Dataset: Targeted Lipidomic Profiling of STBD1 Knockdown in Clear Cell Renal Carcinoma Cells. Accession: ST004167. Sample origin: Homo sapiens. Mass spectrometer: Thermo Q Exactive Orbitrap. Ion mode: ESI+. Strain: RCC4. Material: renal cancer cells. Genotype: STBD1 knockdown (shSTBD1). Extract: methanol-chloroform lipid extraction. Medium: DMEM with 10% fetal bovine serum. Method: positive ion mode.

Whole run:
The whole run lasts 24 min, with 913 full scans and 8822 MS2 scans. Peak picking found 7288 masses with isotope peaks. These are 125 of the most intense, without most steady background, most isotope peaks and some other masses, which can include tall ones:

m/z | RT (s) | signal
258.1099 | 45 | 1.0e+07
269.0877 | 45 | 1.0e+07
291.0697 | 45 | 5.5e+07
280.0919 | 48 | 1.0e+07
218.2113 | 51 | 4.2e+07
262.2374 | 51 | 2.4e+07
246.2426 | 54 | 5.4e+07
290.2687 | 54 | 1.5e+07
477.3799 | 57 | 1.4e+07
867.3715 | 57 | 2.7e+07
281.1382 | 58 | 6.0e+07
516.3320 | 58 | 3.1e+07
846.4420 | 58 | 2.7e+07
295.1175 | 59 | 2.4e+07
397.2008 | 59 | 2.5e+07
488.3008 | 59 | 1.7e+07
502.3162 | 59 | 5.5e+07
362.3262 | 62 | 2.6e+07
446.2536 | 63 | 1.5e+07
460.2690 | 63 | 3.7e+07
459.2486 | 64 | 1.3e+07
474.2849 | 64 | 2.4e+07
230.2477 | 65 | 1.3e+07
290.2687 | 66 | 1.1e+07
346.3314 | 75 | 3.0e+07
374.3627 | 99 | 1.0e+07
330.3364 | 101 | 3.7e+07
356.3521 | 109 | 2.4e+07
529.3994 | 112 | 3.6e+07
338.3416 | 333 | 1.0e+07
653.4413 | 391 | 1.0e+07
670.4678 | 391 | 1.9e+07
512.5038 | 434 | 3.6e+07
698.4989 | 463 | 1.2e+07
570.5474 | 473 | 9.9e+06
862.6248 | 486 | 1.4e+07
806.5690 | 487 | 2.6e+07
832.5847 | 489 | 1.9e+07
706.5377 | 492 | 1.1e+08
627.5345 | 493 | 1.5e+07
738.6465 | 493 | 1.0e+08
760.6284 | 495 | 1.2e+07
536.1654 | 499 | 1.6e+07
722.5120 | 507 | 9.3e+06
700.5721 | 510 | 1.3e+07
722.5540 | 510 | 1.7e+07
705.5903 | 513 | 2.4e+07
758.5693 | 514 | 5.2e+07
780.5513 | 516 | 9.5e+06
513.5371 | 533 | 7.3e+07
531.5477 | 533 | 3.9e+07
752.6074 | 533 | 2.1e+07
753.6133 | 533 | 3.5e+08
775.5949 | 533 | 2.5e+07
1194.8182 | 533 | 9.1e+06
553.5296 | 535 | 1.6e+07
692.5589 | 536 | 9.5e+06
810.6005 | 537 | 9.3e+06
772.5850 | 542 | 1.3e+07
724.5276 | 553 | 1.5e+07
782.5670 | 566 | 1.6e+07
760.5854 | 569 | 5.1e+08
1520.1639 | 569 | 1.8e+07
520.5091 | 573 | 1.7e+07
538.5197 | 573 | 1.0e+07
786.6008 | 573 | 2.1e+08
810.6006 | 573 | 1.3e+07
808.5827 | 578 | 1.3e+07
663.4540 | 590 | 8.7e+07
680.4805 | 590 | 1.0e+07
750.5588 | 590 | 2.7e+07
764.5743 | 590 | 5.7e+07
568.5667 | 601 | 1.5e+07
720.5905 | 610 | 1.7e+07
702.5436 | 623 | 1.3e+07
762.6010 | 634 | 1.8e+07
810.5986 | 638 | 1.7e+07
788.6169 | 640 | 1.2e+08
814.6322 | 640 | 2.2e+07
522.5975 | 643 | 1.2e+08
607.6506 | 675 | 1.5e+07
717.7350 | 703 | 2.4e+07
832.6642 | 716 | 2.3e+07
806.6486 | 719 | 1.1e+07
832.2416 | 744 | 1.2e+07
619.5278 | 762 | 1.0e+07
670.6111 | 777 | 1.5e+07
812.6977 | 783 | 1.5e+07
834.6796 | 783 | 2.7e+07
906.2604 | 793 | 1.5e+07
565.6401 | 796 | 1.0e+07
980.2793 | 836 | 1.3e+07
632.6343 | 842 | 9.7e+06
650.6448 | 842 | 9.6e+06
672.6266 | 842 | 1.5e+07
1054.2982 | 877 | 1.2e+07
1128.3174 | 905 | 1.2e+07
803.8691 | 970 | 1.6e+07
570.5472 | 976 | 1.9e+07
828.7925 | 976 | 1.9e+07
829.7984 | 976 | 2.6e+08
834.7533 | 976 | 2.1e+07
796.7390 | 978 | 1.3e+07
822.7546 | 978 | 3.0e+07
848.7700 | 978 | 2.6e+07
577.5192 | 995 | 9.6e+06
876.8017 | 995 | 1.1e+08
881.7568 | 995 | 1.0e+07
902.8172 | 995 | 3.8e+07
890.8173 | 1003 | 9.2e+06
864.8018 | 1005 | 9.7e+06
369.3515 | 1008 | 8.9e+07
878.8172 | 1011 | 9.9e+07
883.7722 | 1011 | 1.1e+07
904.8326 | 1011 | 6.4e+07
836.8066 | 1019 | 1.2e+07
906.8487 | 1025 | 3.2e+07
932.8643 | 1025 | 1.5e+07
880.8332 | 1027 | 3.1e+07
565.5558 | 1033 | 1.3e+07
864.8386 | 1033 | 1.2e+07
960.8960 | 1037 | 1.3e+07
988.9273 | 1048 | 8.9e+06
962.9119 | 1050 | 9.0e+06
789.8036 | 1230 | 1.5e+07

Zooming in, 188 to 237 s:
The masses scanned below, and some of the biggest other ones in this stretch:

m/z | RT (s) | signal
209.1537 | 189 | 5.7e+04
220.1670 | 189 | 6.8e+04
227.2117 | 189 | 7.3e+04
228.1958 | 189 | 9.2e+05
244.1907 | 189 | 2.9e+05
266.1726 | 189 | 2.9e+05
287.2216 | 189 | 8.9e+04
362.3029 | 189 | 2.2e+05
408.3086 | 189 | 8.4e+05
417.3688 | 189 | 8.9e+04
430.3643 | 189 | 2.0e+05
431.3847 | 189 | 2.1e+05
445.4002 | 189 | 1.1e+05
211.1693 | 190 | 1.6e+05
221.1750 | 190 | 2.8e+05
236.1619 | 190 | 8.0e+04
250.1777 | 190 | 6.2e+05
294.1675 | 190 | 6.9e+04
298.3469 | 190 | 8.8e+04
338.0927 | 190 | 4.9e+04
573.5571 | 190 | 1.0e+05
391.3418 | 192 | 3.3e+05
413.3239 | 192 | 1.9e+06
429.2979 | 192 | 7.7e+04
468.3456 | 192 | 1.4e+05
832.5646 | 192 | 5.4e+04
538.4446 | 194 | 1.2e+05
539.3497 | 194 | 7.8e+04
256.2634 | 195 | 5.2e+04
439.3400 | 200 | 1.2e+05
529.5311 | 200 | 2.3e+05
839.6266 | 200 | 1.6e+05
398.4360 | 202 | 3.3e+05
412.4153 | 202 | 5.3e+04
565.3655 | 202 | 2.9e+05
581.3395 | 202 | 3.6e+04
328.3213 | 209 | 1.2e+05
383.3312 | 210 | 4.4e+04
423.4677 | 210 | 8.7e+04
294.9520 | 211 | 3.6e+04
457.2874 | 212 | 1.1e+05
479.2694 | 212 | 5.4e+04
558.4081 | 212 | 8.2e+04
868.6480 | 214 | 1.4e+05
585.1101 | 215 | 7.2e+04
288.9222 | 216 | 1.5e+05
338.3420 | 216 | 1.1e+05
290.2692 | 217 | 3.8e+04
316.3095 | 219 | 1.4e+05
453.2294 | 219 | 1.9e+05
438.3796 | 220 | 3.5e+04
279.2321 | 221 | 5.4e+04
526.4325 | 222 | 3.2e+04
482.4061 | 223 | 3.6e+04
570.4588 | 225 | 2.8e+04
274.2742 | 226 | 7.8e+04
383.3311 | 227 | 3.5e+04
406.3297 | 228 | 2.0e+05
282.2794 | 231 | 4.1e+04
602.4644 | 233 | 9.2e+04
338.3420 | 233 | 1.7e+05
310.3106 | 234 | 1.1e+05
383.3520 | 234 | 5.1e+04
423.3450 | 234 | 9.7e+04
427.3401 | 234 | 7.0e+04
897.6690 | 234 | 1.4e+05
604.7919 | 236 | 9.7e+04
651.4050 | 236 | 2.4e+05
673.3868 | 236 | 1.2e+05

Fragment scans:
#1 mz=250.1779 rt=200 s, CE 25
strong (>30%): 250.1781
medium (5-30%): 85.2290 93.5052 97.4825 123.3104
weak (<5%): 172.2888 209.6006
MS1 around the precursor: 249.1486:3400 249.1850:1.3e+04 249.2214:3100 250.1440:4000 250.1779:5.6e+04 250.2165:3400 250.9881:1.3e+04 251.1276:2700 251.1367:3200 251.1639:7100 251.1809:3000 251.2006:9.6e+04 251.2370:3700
Ion formula C13H25NNaO2+; adduct and structure open. Another ion of the same compound would help confirm this.

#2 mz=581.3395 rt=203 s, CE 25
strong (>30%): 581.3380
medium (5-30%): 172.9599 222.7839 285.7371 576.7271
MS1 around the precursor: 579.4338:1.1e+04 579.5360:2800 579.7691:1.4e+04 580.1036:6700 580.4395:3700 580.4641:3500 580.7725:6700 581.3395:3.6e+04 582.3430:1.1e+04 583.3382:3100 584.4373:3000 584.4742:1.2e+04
Best ion formula, uncertain: C29H54KN2O5S+. Another ion of the same compound would help confirm this.

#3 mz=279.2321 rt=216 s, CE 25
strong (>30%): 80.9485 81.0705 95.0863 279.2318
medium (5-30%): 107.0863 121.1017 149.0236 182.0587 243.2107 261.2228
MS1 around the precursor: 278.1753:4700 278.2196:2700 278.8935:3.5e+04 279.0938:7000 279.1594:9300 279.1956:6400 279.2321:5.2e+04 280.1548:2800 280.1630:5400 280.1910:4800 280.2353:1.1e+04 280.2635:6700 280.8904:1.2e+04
Ion formula C18H31O2+; adduct and structure open. The spectrum may be mixed.

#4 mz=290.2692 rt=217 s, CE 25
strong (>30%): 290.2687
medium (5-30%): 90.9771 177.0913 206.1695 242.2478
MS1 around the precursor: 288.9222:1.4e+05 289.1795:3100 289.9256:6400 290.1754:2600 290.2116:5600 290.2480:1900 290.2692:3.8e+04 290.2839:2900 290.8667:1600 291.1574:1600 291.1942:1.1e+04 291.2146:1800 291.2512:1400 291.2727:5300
Best ion formula, uncertain: C16H36NO3+. This scan alone may not settle the call.

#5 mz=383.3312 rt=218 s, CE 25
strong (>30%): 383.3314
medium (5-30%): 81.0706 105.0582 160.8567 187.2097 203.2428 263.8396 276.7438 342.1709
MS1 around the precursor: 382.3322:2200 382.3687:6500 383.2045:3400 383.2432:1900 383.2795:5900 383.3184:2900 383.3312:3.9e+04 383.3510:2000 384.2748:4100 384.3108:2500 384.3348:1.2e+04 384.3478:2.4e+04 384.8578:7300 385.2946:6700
Best ion formula, uncertain: C27H43O+. This scan alone may not settle the call.

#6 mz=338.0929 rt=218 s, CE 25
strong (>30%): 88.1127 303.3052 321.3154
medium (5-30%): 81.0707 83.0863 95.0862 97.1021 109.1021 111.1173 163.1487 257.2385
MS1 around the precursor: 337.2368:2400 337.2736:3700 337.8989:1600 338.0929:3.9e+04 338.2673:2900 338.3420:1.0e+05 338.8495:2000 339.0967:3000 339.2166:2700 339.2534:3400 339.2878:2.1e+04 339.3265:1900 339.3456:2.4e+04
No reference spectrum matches. No confident formula. By mass alone: 97.1021 C7H13+, 95.0862 C7H11+, 88.1127 C5H14N+, 83.0863 C6H11+, 81.0707 C6H9+. The spectrum may be mixed.

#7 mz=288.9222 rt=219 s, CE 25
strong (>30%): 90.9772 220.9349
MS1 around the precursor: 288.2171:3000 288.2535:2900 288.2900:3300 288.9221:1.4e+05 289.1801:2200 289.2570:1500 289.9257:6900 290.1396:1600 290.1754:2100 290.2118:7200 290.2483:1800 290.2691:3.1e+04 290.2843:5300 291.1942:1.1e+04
Likely inorganic or metal-containing ion. (p = 0.65)

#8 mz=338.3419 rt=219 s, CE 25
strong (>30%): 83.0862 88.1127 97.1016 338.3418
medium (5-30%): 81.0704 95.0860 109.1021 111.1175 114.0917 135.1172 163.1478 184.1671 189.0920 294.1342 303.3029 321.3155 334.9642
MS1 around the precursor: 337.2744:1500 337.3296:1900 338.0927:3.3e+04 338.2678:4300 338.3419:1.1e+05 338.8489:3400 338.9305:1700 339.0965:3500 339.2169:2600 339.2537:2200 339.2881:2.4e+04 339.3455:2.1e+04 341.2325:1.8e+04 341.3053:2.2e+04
Likely the lipid FA 22:1 amide (C22H43NO, [M+H]+). (p = 0.81)

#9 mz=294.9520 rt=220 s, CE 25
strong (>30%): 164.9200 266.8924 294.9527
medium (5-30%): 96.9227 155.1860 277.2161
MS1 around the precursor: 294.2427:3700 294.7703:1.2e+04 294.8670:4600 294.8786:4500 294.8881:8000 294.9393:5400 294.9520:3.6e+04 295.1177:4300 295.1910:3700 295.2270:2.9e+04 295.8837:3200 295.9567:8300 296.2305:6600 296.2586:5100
Likely inorganic or metal-containing ion. (p = 0.65) The spectrum may be mixed.

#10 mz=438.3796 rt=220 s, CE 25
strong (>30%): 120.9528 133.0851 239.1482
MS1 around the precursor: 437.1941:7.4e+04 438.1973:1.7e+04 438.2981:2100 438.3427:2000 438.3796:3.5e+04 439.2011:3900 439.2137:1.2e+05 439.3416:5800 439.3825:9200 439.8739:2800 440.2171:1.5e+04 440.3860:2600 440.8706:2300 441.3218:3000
Ion formula C23H52NO6+; adduct and structure open. This scan alone may not settle the call.

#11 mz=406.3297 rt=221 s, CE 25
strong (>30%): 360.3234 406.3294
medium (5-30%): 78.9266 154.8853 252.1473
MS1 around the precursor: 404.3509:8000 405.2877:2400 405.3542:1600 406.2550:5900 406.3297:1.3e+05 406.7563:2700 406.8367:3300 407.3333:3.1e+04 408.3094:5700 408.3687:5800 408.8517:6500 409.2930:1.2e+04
Best ion formula, uncertain: C23H45NNaO3+. This scan alone may not settle the call.

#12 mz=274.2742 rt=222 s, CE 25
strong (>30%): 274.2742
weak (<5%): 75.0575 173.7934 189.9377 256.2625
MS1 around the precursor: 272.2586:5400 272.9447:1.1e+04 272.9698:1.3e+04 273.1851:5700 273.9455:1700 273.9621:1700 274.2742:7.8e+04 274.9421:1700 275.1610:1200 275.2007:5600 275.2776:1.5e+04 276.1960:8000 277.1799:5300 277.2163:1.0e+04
Ion formula C16H36NO2+; adduct and structure open. This scan alone may not settle the call.

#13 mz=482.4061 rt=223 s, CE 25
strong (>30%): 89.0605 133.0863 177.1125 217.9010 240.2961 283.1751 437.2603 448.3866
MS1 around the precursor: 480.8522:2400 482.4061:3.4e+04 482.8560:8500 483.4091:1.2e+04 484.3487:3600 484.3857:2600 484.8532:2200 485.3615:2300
Likely formula C25H52O7 ([M+NH4]+, ion C25H56NO7+). (p = 0.92) Class: Organooxygen compounds. This scan alone may not settle the call.

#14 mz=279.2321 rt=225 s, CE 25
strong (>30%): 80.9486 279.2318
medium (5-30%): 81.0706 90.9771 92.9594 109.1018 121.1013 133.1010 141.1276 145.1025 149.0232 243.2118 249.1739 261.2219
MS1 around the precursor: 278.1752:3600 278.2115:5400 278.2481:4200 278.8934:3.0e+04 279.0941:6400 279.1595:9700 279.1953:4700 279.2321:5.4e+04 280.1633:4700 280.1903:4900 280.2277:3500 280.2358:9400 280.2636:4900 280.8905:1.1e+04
Ion formula C18H31O2+; adduct and structure open. This scan alone may not settle the call. The spectrum may be mixed.

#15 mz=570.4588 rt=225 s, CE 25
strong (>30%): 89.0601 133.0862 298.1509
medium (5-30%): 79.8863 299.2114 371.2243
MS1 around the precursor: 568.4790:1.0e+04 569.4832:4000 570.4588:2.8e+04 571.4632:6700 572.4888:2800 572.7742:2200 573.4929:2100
Ion formula C29H64NO9+; adduct and structure open. This scan alone may not settle the call. (p = 0.95)

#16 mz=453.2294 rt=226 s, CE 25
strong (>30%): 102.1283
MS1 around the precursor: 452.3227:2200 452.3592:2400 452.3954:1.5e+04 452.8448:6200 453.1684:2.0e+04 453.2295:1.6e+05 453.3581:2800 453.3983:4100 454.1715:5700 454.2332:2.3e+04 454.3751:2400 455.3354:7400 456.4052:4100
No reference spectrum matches. No confident formula. By mass alone: 102.1283 C6H16N+.

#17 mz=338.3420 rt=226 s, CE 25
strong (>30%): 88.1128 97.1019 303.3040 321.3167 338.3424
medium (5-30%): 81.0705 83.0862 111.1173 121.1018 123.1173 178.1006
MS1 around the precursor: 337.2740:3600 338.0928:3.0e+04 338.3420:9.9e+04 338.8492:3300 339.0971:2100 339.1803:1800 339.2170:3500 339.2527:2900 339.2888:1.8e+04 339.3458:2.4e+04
Likely the lipid FA 22:1 amide (C22H43NO, [M+H]+). (p = 0.81)

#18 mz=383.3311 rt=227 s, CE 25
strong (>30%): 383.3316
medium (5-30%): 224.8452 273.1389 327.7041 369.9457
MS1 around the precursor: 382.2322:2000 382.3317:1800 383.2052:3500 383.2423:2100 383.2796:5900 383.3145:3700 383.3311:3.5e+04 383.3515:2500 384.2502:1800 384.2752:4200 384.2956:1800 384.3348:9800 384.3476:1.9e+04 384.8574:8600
Best ion formula, uncertain: C27H43O+. This scan alone may not settle the call.

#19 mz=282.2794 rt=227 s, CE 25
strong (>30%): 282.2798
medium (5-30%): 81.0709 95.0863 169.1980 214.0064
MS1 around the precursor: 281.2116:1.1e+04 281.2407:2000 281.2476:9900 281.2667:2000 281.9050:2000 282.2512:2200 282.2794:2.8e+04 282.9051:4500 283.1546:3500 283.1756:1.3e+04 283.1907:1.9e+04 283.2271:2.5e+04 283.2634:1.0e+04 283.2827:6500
Ion formula C18H36NO+; adduct and structure open.

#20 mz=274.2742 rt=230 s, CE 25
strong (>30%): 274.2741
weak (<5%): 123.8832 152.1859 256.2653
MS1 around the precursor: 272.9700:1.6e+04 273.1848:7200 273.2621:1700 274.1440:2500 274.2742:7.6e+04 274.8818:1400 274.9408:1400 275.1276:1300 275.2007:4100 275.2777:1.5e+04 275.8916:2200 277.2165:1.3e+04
Best ion formula, uncertain: C16H36NO2+.

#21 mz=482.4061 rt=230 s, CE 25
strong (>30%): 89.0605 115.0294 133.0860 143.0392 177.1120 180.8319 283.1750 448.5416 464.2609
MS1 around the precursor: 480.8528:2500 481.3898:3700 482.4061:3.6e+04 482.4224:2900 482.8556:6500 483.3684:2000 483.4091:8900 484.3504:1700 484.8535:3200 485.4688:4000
Ion formula C25H56NO7+; adduct and structure open. This scan alone may not settle the call.

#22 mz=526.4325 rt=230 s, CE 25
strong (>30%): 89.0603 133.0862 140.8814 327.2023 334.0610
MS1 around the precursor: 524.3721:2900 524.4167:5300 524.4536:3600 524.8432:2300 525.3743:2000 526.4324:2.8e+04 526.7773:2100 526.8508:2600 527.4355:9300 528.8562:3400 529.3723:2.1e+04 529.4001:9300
Likely formula C27H56O8 ([M+NH4]+, ion C27H60NO8+). (p = 0.91). Class: Organooxygen compounds. This scan alone may not settle the call.
Chance of each structure for C27H56O8 [M+NH4]+: 0.17 CCCCCCCCCCCCCOCCOCCOCCOCCOCCOCCOCCO; 0.09 CCCCCCCCCCCC(C)OCCOCCOCCOCCOCCOCCOCCO (in silico); 0.74 other

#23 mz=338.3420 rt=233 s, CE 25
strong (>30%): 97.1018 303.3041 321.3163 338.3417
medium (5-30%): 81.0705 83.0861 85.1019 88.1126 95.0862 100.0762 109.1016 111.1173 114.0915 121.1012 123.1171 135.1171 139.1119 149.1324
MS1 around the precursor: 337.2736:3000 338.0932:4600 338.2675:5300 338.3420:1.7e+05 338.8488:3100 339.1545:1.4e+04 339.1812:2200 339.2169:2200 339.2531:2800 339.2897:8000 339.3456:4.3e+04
Ion formula C22H44NO+; adduct and structure open. (p = 1.00) Class: Fatty Acyls.

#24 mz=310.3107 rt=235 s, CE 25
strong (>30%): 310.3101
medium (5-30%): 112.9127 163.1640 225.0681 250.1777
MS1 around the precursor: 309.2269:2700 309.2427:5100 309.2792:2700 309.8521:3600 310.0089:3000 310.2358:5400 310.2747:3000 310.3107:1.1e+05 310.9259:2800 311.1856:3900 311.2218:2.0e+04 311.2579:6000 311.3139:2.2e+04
Best ion formula, uncertain: C20H40NO+.

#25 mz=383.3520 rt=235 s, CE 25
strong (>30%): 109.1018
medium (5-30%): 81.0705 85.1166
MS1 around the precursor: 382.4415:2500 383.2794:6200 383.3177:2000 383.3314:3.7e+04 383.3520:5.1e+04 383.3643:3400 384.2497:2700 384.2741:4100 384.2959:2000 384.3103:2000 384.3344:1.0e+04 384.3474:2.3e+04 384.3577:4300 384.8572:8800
Ion formula C24H47O3+; adduct and structure open. (p = 0.92).
Chance of each structure for C24H46O3 [M+H]+: 0.12 CCCCCCCCCCCCCCCC(=O)OC(C)C1CCC(O)CC1 (in silico); 0.07 4-(oxolan-2-yl)butan-2-yl hexadecanoate, CCCCCCCCCCCCCCCC(=O)OC(C)CCC1CCCO1; 0.81 other

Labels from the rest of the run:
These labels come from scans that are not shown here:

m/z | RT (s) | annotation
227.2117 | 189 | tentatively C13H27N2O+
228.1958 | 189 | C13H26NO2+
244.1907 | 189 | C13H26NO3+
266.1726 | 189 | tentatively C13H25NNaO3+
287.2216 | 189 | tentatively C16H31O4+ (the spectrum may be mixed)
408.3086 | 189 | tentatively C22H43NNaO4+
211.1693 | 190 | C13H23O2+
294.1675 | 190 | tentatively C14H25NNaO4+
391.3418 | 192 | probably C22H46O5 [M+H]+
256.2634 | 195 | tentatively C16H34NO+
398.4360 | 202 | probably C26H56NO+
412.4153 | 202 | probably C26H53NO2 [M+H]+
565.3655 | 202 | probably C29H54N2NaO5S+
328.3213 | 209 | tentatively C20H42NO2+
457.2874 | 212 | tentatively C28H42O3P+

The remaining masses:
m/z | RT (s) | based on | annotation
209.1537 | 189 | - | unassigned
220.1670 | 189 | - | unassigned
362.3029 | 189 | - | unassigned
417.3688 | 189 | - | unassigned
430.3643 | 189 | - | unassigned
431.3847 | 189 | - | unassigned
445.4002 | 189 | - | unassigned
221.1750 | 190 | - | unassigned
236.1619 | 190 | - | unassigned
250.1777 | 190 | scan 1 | probably C13H25NNaO2+
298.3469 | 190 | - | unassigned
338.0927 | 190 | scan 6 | unassigned
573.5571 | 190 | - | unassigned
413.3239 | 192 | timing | probably [M+Na]+ of the molecule that gives 391.3418 (C22H46O5)
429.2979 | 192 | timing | probably [M+K]+ of the molecule that gives 391.3418 (C22H46O5)
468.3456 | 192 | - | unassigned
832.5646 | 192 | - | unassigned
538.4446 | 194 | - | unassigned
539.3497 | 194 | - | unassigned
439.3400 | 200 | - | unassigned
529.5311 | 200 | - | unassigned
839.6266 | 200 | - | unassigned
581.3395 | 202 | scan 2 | tentatively C29H54KN2O5S+
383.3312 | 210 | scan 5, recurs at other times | tentatively C27H43O+ (perhaps background, or a peak's tail)
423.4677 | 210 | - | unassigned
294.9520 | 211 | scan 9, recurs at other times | probably an inorganic or metal-containing ion (perhaps background, or a peak's tail)
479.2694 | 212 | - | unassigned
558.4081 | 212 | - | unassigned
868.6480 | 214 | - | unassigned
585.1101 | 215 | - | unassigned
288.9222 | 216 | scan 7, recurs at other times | probably an inorganic or metal-containing ion (perhaps background, or a peak's tail)
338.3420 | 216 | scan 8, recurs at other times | likely FA 22:1 amide, C22H43NO [M+H]+, usually a lab contaminant (perhaps background, or a peak's tail)
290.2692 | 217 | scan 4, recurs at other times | tentatively C16H36NO3+ (perhaps background, or a peak's tail)
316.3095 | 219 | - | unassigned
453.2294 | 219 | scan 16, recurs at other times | unassigned (perhaps background, or a peak's tail)
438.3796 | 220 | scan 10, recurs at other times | probably C23H52NO6+ (perhaps background, or a peak's tail)
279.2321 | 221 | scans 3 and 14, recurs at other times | probably C18H31O2+ (the spectrum may be mixed) (perhaps background, or a peak's tail)
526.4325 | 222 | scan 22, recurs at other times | probably C27H56O8 [M+NH4]+ (perhaps background, or a peak's tail)
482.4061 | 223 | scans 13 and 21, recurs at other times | probably C25H52O7 [M+NH4]+ (perhaps background, or a peak's tail)
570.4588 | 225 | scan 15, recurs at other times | probably C29H64NO9+ (perhaps background, or a peak's tail)
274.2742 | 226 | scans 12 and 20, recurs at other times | probably C16H36NO2+ (perhaps background, or a peak's tail)
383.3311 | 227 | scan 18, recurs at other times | tentatively C27H43O+ (perhaps background, or a peak's tail)
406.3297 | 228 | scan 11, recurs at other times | tentatively C23H45NNaO3+ (perhaps background, or a peak's tail)
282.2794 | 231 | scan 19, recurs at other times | probably C18H36NO+ (perhaps background, or a peak's tail)
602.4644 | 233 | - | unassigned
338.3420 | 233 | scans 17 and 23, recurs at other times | likely FA 22:1 amide, C22H43NO [M+H]+, usually a lab contaminant (perhaps background, or a peak's tail)
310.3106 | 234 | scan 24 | tentatively C20H40NO+
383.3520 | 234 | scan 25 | C24H47O3+
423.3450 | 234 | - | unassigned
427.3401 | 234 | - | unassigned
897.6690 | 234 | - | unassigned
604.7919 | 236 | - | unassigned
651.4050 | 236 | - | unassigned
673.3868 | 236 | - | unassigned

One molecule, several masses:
- At 192 s, 3 masses probably come from one molecule, C22H46O5: 391.3418 [M+H]+, 413.3239 [M+Na]+ and 429.2979 [M+K]+.